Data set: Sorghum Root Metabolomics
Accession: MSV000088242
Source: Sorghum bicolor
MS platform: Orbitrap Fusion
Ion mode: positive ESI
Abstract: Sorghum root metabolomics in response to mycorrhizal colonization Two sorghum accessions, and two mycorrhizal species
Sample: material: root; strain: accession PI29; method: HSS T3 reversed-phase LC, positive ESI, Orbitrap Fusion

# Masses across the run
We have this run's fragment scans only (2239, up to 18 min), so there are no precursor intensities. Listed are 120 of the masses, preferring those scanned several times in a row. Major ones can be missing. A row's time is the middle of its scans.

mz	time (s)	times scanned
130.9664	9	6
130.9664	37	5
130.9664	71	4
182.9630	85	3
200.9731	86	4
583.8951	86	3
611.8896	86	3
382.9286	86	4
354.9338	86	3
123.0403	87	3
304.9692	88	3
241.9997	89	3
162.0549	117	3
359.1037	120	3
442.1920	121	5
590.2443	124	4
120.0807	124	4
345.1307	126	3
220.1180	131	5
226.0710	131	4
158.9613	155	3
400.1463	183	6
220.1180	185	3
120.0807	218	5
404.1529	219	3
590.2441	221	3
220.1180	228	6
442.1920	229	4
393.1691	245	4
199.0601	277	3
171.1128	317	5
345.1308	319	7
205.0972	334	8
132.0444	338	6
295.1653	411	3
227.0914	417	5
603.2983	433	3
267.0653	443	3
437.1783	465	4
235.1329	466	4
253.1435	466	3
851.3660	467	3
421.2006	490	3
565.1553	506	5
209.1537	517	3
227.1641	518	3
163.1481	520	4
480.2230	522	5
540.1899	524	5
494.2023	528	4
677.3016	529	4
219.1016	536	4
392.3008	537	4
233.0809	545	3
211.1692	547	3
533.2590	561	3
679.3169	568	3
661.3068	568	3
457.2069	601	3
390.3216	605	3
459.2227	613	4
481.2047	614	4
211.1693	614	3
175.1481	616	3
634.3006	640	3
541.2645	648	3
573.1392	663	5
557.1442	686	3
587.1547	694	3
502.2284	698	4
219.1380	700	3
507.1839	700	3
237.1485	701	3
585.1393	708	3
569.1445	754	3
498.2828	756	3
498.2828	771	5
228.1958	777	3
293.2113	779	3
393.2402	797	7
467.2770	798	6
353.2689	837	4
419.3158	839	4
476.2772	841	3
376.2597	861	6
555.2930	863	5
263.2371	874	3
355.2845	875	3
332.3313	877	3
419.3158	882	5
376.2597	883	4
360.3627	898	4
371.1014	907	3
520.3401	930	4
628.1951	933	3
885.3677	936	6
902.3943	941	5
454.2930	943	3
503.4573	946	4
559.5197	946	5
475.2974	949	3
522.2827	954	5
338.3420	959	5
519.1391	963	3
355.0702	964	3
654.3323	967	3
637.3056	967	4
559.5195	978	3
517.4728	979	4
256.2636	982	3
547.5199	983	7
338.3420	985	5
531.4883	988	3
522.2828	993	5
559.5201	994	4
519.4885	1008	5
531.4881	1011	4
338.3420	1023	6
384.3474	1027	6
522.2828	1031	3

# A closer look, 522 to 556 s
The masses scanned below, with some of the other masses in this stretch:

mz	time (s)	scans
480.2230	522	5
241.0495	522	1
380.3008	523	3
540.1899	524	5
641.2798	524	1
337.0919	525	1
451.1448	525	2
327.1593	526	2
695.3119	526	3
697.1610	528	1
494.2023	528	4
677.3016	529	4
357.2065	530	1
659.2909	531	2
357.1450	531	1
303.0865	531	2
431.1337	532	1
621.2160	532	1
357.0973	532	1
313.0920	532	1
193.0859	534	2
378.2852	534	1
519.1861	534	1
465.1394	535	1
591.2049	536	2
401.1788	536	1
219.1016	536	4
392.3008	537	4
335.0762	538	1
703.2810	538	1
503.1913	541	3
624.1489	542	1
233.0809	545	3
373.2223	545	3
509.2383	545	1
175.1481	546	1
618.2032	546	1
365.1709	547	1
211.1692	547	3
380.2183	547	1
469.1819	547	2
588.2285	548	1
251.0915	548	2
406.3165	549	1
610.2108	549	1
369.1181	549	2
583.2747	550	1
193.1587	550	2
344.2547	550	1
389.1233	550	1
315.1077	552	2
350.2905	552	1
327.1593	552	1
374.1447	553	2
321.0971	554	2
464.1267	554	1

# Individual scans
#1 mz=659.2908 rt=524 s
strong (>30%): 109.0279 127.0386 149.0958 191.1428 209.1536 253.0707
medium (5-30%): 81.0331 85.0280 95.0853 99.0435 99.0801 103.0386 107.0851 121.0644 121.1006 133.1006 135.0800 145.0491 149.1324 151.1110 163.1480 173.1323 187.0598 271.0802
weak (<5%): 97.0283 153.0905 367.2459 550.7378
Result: Ion formula C31H47O15+; adduct and structure open. (p = 0.94).
Peak formulas, by exact mass:
- 367.2459 C21H35O5+
- 271.0802 C12H15O7+
- 253.0707 C12H13O6+
- 209.1536 C13H21O2+
- 191.1428 C13H19O+
- 187.0598 C8H11O5+
- 173.1323 C13H17+
- 163.1480 C12H19+
- 153.0905 C9H13O2+
- 151.1110 C10H15O+
- 149.1324 C11H17+
- 149.0958 C10H13O+
- 145.0491 C6H9O4+
- 135.0800 C9H11O+
- 133.1006 C10H13+
- 127.0386 C6H7O3+
- 121.1006 C9H13+
- 121.0644 C8H9O+
- 109.0279 C6H5O2+
- 107.0851 C8H11+
- 103.0386 C4H7O3+
- 99.0801 C6H11O+
- 99.0435 C5H7O2+
- 97.0283 C5H5O2+
- 95.0853 C7H11+
- 85.0280 C4H5O2+
- 81.0331 C5H5O+

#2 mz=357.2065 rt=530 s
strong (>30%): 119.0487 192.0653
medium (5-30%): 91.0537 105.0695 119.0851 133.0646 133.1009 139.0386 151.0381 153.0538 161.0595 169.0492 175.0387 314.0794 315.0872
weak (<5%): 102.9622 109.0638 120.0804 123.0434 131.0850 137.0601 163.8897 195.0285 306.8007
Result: Ion formula probably C22H29O4+. (p = 0.86).
Peak formulas, by exact mass:
- 175.0387 C10H7O3+
- 169.0492 C8H9O4+
- 161.0595 C10H9O2+
- 153.0538 C8H9O3+
- 151.0381 C8H7O3+
- 139.0386 C7H7O3+
- 137.0601 C8H9O2+
- 133.1009 C10H13+
- 133.0646 C9H9O+
- 123.0434 C7H7O2+
- 119.0851 C9H11+
- 119.0487 C8H7O+
- 105.0695 C8H9+
- 91.0537 C7H7+

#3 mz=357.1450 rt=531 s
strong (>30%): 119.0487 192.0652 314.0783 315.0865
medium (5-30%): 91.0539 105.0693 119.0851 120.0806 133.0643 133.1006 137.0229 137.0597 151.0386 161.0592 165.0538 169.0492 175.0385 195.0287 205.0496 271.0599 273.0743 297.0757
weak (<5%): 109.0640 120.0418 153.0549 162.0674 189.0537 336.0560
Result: Ion formula probably C19H21N2O5+. This scan alone may not settle the call. (p = 0.88).
Structure candidates for C19H20N2O5 [M+H]+, most likely first:
- 0.11 NC(Cc1ccc(C(=O)NC(Cc2ccccc2)C(=O)O)cc1)C(=O)O (in silico)
- 0.89 other
Peak formulas, by exact mass:
- 297.0757 C17H13O5+
- 273.0743 C15H13O5+
- 271.0599 C15H11O5+
- 205.0496 C11H9O4+
- 195.0287 C9H7O5+
- 192.0652 C10H10NO3+
- 175.0385 C10H7O3+
- 169.0492 C8H9O4+
- 165.0538 C9H9O3+
- 161.0592 C10H9O2+
- 151.0386 C8H7O3+
- 137.0597 C8H9O2+
- 137.0229 C7H5O3+
- 133.1006 C10H13+
- 133.0643 C9H9O+
- 120.0806 C8H10N+
- 119.0851 C9H11+
- 119.0487 C8H7O+
- 105.0693 C8H9+
- 91.0539 C7H7+

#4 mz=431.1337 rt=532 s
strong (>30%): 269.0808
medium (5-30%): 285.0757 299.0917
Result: Tentatively Ononin, COc1ccc(-c2coc3cc(OC4OC(CO)C(O)C(O)C4O)ccc3c2=O)cc1 or a related isomer (C22H22O9, [M+H]+). (p = 0.67).
Structure candidates for C22H22O9 [M+H]+, most likely first:
- 0.26 Ononin, COc1ccc(-c2coc3cc(OC4OC(CO)C(O)C(O)C4O)ccc3c2=O)cc1
- 0.74 other
Peak formulas, by exact mass:
- 285.0757 C16H13O5+
- 269.0808 C16H13O4+

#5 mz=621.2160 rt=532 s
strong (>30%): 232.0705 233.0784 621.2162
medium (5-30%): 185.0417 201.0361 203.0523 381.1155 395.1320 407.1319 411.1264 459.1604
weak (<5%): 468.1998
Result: Tentatively COc1cc(C(O)C(COC2OC(CO)C(O)C(O)C2O)Oc2c(OC)cc(C=CCO)cc2OC)cc(OC)c1O or a related isomer (C28H38O14, [M+Na]+). (p = 0.53).
Structure candidates for C28H38O14 [M+Na]+, most likely first:
- 0.14 COc1cc(C(O)C(COC2OC(CO)C(O)C(O)C2O)Oc2c(OC)cc(C=CCO)cc2OC)cc(OC)c1O
- 0.86 other
Peak formulas, by exact mass:
- 621.2162 precursor
- 459.1604 C22H28NaO9+
- 411.1264 C19H23O10+
- 407.1319 C20H23O9+
- 395.1320 C19H23O9+
- 233.0784 C11H14NaO4+
- 232.0705 C11H13NaO4+•
- 203.0523 C6H12NaO6+
- 201.0361 C6H10NaO6+
- 185.0417 C6H10NaO5+

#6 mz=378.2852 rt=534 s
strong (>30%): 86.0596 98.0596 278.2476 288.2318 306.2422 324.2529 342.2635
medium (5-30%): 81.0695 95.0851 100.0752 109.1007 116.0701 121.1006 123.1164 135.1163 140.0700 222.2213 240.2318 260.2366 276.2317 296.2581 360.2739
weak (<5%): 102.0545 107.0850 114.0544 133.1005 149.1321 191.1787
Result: Ion formula C19H40NO6+; adduct and structure open. (p = 0.99).
Peak formulas, by exact mass:
- 360.2739 C19H38NO5+
- 342.2635 C19H36NO4+
- 324.2529 C19H34NO3+
- 306.2422 C19H32NO2+
- 296.2581 C18H34NO2+
- 288.2318 C19H30NO+
- 278.2476 C18H32NO+
- 276.2317 C18H30NO+
- 260.2366 C18H30N+
- 240.2318 C15H30NO+
- 140.0700 C7H10NO2+
- 135.1163 C10H15+
- 123.1164 C9H15+
- 121.1006 C9H13+
- 116.0701 C5H10NO2+
- 114.0544 C5H8NO2+
- 109.1007 C8H13+
- 107.0850 C8H11+
- 100.0752 C5H10NO+
- 98.0596 C5H8NO+
- 95.0851 C7H11+
- 86.0596 C4H8NO+
- 81.0695 C6H9+

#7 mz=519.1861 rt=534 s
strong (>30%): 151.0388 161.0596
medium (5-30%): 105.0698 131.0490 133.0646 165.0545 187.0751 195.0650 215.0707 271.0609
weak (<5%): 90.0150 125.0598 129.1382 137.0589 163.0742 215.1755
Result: Ion formula C26H31O11+; adduct and structure open. (p = 0.98).
Peak formulas, by exact mass:
- 195.0650 C10H11O4+
- 187.0751 C12H11O2+
- 165.0545 C9H9O3+
- 161.0596 C10H9O2+
- 151.0388 C8H7O3+
- 137.0589 C8H9O2+
- 133.0646 C9H9O+
- 131.0490 C9H7O+
- 105.0698 C8H9+

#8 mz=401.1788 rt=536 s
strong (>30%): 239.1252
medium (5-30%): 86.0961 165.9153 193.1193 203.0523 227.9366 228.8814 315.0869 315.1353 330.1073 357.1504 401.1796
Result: Ion C17H30NaO9+, likely [M+Na]+ of C17H30O9; structure open. (p = 0.91).
Peak formulas, by exact mass:
- 401.1796 precursor
- 357.1504 C15H26NaO8+
- 239.1252 C11H20NaO4+
- 203.0523 C6H12NaO6+
- 193.1193 C10H18NaO2+

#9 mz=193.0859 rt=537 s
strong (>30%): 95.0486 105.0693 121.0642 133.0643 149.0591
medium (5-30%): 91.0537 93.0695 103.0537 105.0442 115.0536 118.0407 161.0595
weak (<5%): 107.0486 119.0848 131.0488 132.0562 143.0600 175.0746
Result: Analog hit: Genipin | COC(=O)C1=COC(O)C2C(CO)=CCC12 | [M+H-H2O]+ | delta -15.9949 | -O. 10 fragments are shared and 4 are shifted. Ion formula C11H13O3+. Treat the relationship as a lead only.
Peak formulas, by exact mass:
- 175.0746 C11H11O2+
- 161.0595 C10H9O2+
- 149.0591 C9H9O2+
- 133.0643 C9H9O+
- 131.0488 C9H7O+
- 121.0642 C8H9O+
- 119.0848 C9H11+
- 115.0536 C9H7+
- 105.0693 C8H9+
- 103.0537 C8H7+
- 95.0486 C6H7O+
- 93.0695 C7H9+
- 91.0537 C7H7+

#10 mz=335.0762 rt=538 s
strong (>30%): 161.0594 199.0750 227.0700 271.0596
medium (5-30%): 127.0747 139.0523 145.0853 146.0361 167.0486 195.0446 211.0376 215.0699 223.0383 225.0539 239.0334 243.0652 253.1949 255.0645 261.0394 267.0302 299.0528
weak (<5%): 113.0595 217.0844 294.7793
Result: Ion C16H15O8+, likely [M+H]+ of C16H14O8; structure open. (p = 0.92).
Peak formulas, by exact mass:
- 271.0596 C15H11O5+
- 261.0394 C13H9O6+
- 255.0645 C15H11O4+
- 243.0652 C14H11O4+
- 227.0700 C14H11O3+
- 225.0539 C14H9O3+
- 217.0844 C13H13O3+
- 215.0699 C13H11O3+
- 211.0376 C13H7O3+
- 199.0750 C13H11O2+
- 167.0486 C12H7O+
- 161.0594 C10H9O2+
- 146.0361 C9H6O2+•
- 113.0595 C6H9O2+

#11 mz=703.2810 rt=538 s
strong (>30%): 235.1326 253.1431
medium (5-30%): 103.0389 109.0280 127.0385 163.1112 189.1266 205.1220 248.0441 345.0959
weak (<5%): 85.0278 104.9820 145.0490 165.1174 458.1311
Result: Level 4: C32H46O17 | [M+H]+.
Peak formulas, by exact mass:
- 345.0959 C18H17O7+
- 253.1431 C14H21O4+
- 235.1326 C14H19O3+
- 205.1220 C13H17O2+
- 189.1266 C13H17O+
- 163.1112 C11H15O+
- 145.0490 C6H9O4+
- 127.0385 C6H7O3+
- 109.0280 C6H5O2+
- 104.9820 C2HO5+
- 103.0389 C4H7O3+
- 85.0278 C4H5O2+

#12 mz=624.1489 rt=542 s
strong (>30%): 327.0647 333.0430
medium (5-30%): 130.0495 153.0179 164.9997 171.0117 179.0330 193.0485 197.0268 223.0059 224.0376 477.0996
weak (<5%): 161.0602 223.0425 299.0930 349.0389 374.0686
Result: Ion formula C26H30N3O13S+; adduct and structure open. (p = 0.95).
Peak formulas, by exact mass:
- 374.0686 C18H16NO6S+
- 349.0389 C12H13O12+
- 327.0647 C21H11O4+
- 224.0376 C10H10NO3S+
- 223.0059 C10H7O4S+
- 197.0268 C9H9O3S+
- 193.0485 C10H9O4+
- 179.0330 C9H7O4+
- 164.9997 C8H5O2S+
- 153.0179 C7H5O4+
- 130.0495 C5H8NO3+

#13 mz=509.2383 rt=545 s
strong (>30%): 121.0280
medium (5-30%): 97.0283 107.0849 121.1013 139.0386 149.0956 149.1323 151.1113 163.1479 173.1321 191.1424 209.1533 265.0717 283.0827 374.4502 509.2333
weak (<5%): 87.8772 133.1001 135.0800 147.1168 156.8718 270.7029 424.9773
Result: Ion formula C26H37O10+; adduct and structure open. (p = 0.94).
Peak formulas, by exact mass:
- 509.2333 precursor
- 209.1533 C13H21O2+
- 191.1424 C13H19O+
- 173.1321 C13H17+
- 163.1479 C12H19+
- 151.1113 C10H15O+
- 149.1323 C11H17+
- 149.0956 C10H13O+
- 147.1168 C11H15+
- 139.0386 C7H7O3+
- 135.0800 C9H11O+
- 133.1001 C10H13+
- 121.1013 C9H13+
- 121.0280 C7H5O2+
- 107.0849 C8H11+
- 97.0283 C5H5O2+

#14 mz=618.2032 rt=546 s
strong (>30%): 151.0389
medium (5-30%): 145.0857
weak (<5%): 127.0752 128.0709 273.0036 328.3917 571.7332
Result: Tentative formulas, best first: C26H36NO16+, score 0.78. If right, neutral C26H32O16, [M+NH4]+. Under C26H36NO16+: fragments: 151.0389 C8H7O3+, 145.0857 C7H13O3+, 127.0752 C7H11O2+.

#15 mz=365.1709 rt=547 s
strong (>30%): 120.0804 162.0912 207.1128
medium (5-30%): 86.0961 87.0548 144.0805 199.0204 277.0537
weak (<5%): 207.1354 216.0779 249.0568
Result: Ion formula probably C18H25N2O6+. (p = 0.54).
Peak formulas, by exact mass:
- 207.1128 C11H15N2O2+
- 162.0912 C10H12NO+
- 144.0805 C10H10N+
- 120.0804 C8H10N+
- 87.0548 C3H7N2O+
- 86.0961 C5H12N+

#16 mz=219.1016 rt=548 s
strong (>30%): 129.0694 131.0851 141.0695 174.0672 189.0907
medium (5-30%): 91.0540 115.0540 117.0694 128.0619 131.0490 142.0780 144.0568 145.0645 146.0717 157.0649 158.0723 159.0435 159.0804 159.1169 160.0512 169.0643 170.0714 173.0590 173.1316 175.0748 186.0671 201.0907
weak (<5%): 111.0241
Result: Ion formula C13H15O3+; adduct and structure open. Possibly formed in the source. (p = 1.00).
Peak formulas, by exact mass:
- 201.0907 C13H13O2+
- 189.0907 C12H13O2+
- 186.0671 C12H10O2+•
- 175.0748 C11H11O2+
- 174.0672 C11H10O2+•
- 173.0590 C11H9O2+
- 170.0714 C12H10O+•
- 169.0643 C12H9O+
- 159.0804 C11H11O+
- 159.0435 C10H7O2+
- 158.0723 C11H10O+•
- 157.0649 C11H9O+
- 145.0645 C10H9O+
- 141.0695 C11H9+
- 131.0851 C10H11+
- 131.0490 C9H7O+
- 129.0694 C10H9+
- 117.0694 C9H9+
- 115.0540 C9H7+
- 91.0540 C7H7+

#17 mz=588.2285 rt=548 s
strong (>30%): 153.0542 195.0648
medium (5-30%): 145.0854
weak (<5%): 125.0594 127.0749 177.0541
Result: Ion formula probably C26H38NO14+. (p = 0.63).
Peak formulas, by exact mass:
- 195.0648 C10H11O4+
- 153.0542 C8H9O3+
- 145.0854 C7H13O3+

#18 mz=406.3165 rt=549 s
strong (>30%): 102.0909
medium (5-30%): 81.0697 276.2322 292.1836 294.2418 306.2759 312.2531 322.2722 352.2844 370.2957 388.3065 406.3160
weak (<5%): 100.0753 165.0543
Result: Ion C21H44NO6+, likely [M+H]+ of C21H43NO6; structure open. (p = 0.85).
Peak formulas, by exact mass:
- 406.3160 precursor
- 352.2844 C21H38NO3+
- 322.2722 C20H36NO2+
- 312.2531 C18H34NO3+
- 294.2418 C18H32NO2+
- 276.2322 C18H30NO+
- 165.0543 C9H9O3+
- 102.0909 C5H12NO+
- 100.0753 C5H10NO+
- 81.0697 C6H9+

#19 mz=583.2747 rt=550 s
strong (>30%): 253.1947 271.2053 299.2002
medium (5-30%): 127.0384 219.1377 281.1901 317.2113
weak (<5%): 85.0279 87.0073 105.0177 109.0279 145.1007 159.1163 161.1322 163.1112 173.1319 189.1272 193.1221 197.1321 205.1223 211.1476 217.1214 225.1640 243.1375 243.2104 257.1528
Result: Ion formula C29H43O12+; adduct and structure open. (p = 0.98).
Peak formulas, by exact mass:
- 299.2002 C20H27O2+
- 271.2053 C19H27O+
- 253.1947 C19H25+
- 243.2104 C18H27+
- 219.1377 C14H19O2+
- 173.1319 C13H17+
- 163.1112 C11H15O+
- 127.0384 C6H7O3+
- 85.0279 C4H5O2+

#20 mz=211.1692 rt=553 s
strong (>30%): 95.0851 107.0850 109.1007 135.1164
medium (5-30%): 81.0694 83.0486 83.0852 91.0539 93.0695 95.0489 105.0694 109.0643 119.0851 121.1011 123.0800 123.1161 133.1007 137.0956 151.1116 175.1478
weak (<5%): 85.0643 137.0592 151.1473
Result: Ion formula C13H23O2+; adduct and structure open. (p = 1.00).
Peak formulas, by exact mass:
- 175.1478 C13H19+
- 151.1473 C11H19+
- 151.1116 C10H15O+
- 137.0956 C9H13O+
- 135.1164 C10H15+
- 133.1007 C10H13+
- 123.1161 C9H15+
- 123.0800 C8H11O+
- 121.1011 C9H13+
- 109.1007 C8H13+
- 109.0643 C7H9O+
- 107.0850 C8H11+
- 105.0694 C8H9+
- 95.0851 C7H11+
- 95.0489 C6H7O+
- 93.0695 C7H9+
- 91.0539 C7H7+
- 85.0643 C5H9O+
- 83.0852 C6H11+
- 83.0486 C5H7O+
- 81.0694 C6H9+

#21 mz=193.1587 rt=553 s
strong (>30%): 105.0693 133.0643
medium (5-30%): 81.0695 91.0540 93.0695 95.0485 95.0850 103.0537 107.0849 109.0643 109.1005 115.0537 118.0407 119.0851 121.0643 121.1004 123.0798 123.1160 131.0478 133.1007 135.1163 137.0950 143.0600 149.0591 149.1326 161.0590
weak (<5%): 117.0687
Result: Ion formula C13H21O+; adduct and structure open. (p = 1.00).
Structure candidates for C13H20O [M+H]+, most likely first:
- 0.06 Ionone, CC(=O)C=CC1C(C)=CCCC1(C)C
- 0.04 7-methyl-4-propan-2-yl-1,3,3a,4,5,7a-hexahydroinden-2-one, CC1=CCC(C(C)C)C2CC(=O)CC12
- 0.04 3-methyl-3a-propan-2-yl-4,6,7,7a-tetrahydro-1H-inden-5-one, CC1=CCC2CCC(=O)CC12C(C)C
- 0.03 2,8-dimethyltricyclo[6.2.1.01,5]undecan-7-one, CC1CCC2CC(=O)C3(C)CCC12C3
- 0.83 other
Peak formulas, by exact mass:
- 149.1326 C11H17+
- 137.0950 C9H13O+
- 135.1163 C10H15+
- 133.1007 C10H13+
- 123.1160 C9H15+
- 123.0798 C8H11O+
- 121.1004 C9H13+
- 121.0643 C8H9O+
- 119.0851 C9H11+
- 109.1005 C8H13+
- 109.0643 C7H9O+
- 107.0849 C8H11+
- 105.0693 C8H9+
- 103.0537 C8H7+
- 95.0850 C7H11+
- 95.0485 C6H7O+
- 93.0695 C7H9+
- 91.0540 C7H7+
- 81.0695 C6H9+

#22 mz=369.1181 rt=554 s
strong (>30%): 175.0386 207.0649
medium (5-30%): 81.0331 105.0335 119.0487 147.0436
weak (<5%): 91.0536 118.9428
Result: Ion formula C17H21O9+; adduct and structure open. (p = 1.00).
Peak formulas, by exact mass:
- 207.0649 C11H11O4+
- 175.0386 C10H7O3+
- 147.0436 C9H7O2+
- 119.0487 C8H7O+
- 105.0335 C7H5O+
- 91.0536 C7H7+
- 81.0331 C5H5O+

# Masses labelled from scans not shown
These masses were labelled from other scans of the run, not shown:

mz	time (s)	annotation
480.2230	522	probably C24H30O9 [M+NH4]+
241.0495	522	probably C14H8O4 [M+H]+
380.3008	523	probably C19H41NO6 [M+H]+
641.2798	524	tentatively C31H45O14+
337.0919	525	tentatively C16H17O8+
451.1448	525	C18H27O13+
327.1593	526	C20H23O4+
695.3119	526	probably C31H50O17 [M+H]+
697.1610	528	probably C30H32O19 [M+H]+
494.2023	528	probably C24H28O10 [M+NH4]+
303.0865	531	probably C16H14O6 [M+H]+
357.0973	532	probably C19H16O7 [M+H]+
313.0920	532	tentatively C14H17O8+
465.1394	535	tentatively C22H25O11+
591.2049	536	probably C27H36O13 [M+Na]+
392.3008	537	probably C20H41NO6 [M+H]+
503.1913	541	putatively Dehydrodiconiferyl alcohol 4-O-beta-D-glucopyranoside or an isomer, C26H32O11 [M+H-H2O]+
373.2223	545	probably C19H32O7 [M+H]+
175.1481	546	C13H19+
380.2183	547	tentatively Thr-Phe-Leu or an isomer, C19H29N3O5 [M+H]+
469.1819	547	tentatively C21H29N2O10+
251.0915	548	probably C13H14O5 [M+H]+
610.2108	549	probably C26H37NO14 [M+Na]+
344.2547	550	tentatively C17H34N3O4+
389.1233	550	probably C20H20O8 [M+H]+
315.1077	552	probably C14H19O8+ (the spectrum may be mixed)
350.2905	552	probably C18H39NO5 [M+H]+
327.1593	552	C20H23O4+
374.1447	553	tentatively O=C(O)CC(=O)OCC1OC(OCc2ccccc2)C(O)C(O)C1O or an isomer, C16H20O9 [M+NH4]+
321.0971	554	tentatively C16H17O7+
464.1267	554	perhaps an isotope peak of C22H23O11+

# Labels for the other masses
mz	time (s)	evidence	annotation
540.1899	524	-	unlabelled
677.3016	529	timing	probably [M+H-H2O]+ of the molecule that gives 695.3119 (C31H50O17)
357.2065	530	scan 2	tentatively C22H29O4+
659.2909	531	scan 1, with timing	probably [M+H-2H2O]+ of the molecule that gives 695.3119 (C31H50O17)
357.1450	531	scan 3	tentatively C19H21N2O5+
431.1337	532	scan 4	tentatively Ononin or an isomer, C22H22O9 [M+H]+
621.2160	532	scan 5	tentatively COc1cc(C(O)C(COC2OC(CO)C(O)C(O)C2O)Oc2c(OC)cc(C=CCO)cc2OC)cc(OC)c1O or an isomer, C28H38O14 [M+Na]+
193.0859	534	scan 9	C11H13O3+
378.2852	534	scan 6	C19H40NO6+
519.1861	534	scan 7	C26H31O11+
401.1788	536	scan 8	probably C17H30O9 [M+Na]+
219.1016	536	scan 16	C13H15O3+
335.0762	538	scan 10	probably C16H14O8 [M+H]+
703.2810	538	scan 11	probably C32H46O17 [M+H]+
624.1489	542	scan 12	C26H30N3O13S+
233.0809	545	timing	probably [M+H-H2O]+ of the molecule that gives 251.0915 (C13H14O5)
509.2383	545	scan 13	C26H37O10+
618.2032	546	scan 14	unlabelled
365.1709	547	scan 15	tentatively C18H25N2O6+
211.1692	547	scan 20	C13H23O2+
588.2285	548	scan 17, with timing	probably [M+H]+ of the molecule that gives 610.2108 (C26H37NO14)
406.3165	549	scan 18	probably C21H43NO6 [M+H]+
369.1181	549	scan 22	C17H21O9+
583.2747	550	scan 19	C29H43O12+
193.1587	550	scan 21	C13H21O+

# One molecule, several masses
- At 526 s, 3 masses probably come from one molecule, C31H50O17: 695.3119 [M+H]+, 677.3016 [M+H-H2O]+ and 659.2909 [M+H-2H2O]+.
- At 548 s, 2 masses probably come from one molecule, C13H14O5: 251.0915 [M+H]+ and 233.0809 [M+H-H2O]+.
- At 549 s, 2 masses probably come from one molecule, C26H37NO14: 610.2108 [M+Na]+ and 588.2285 [M+H]+.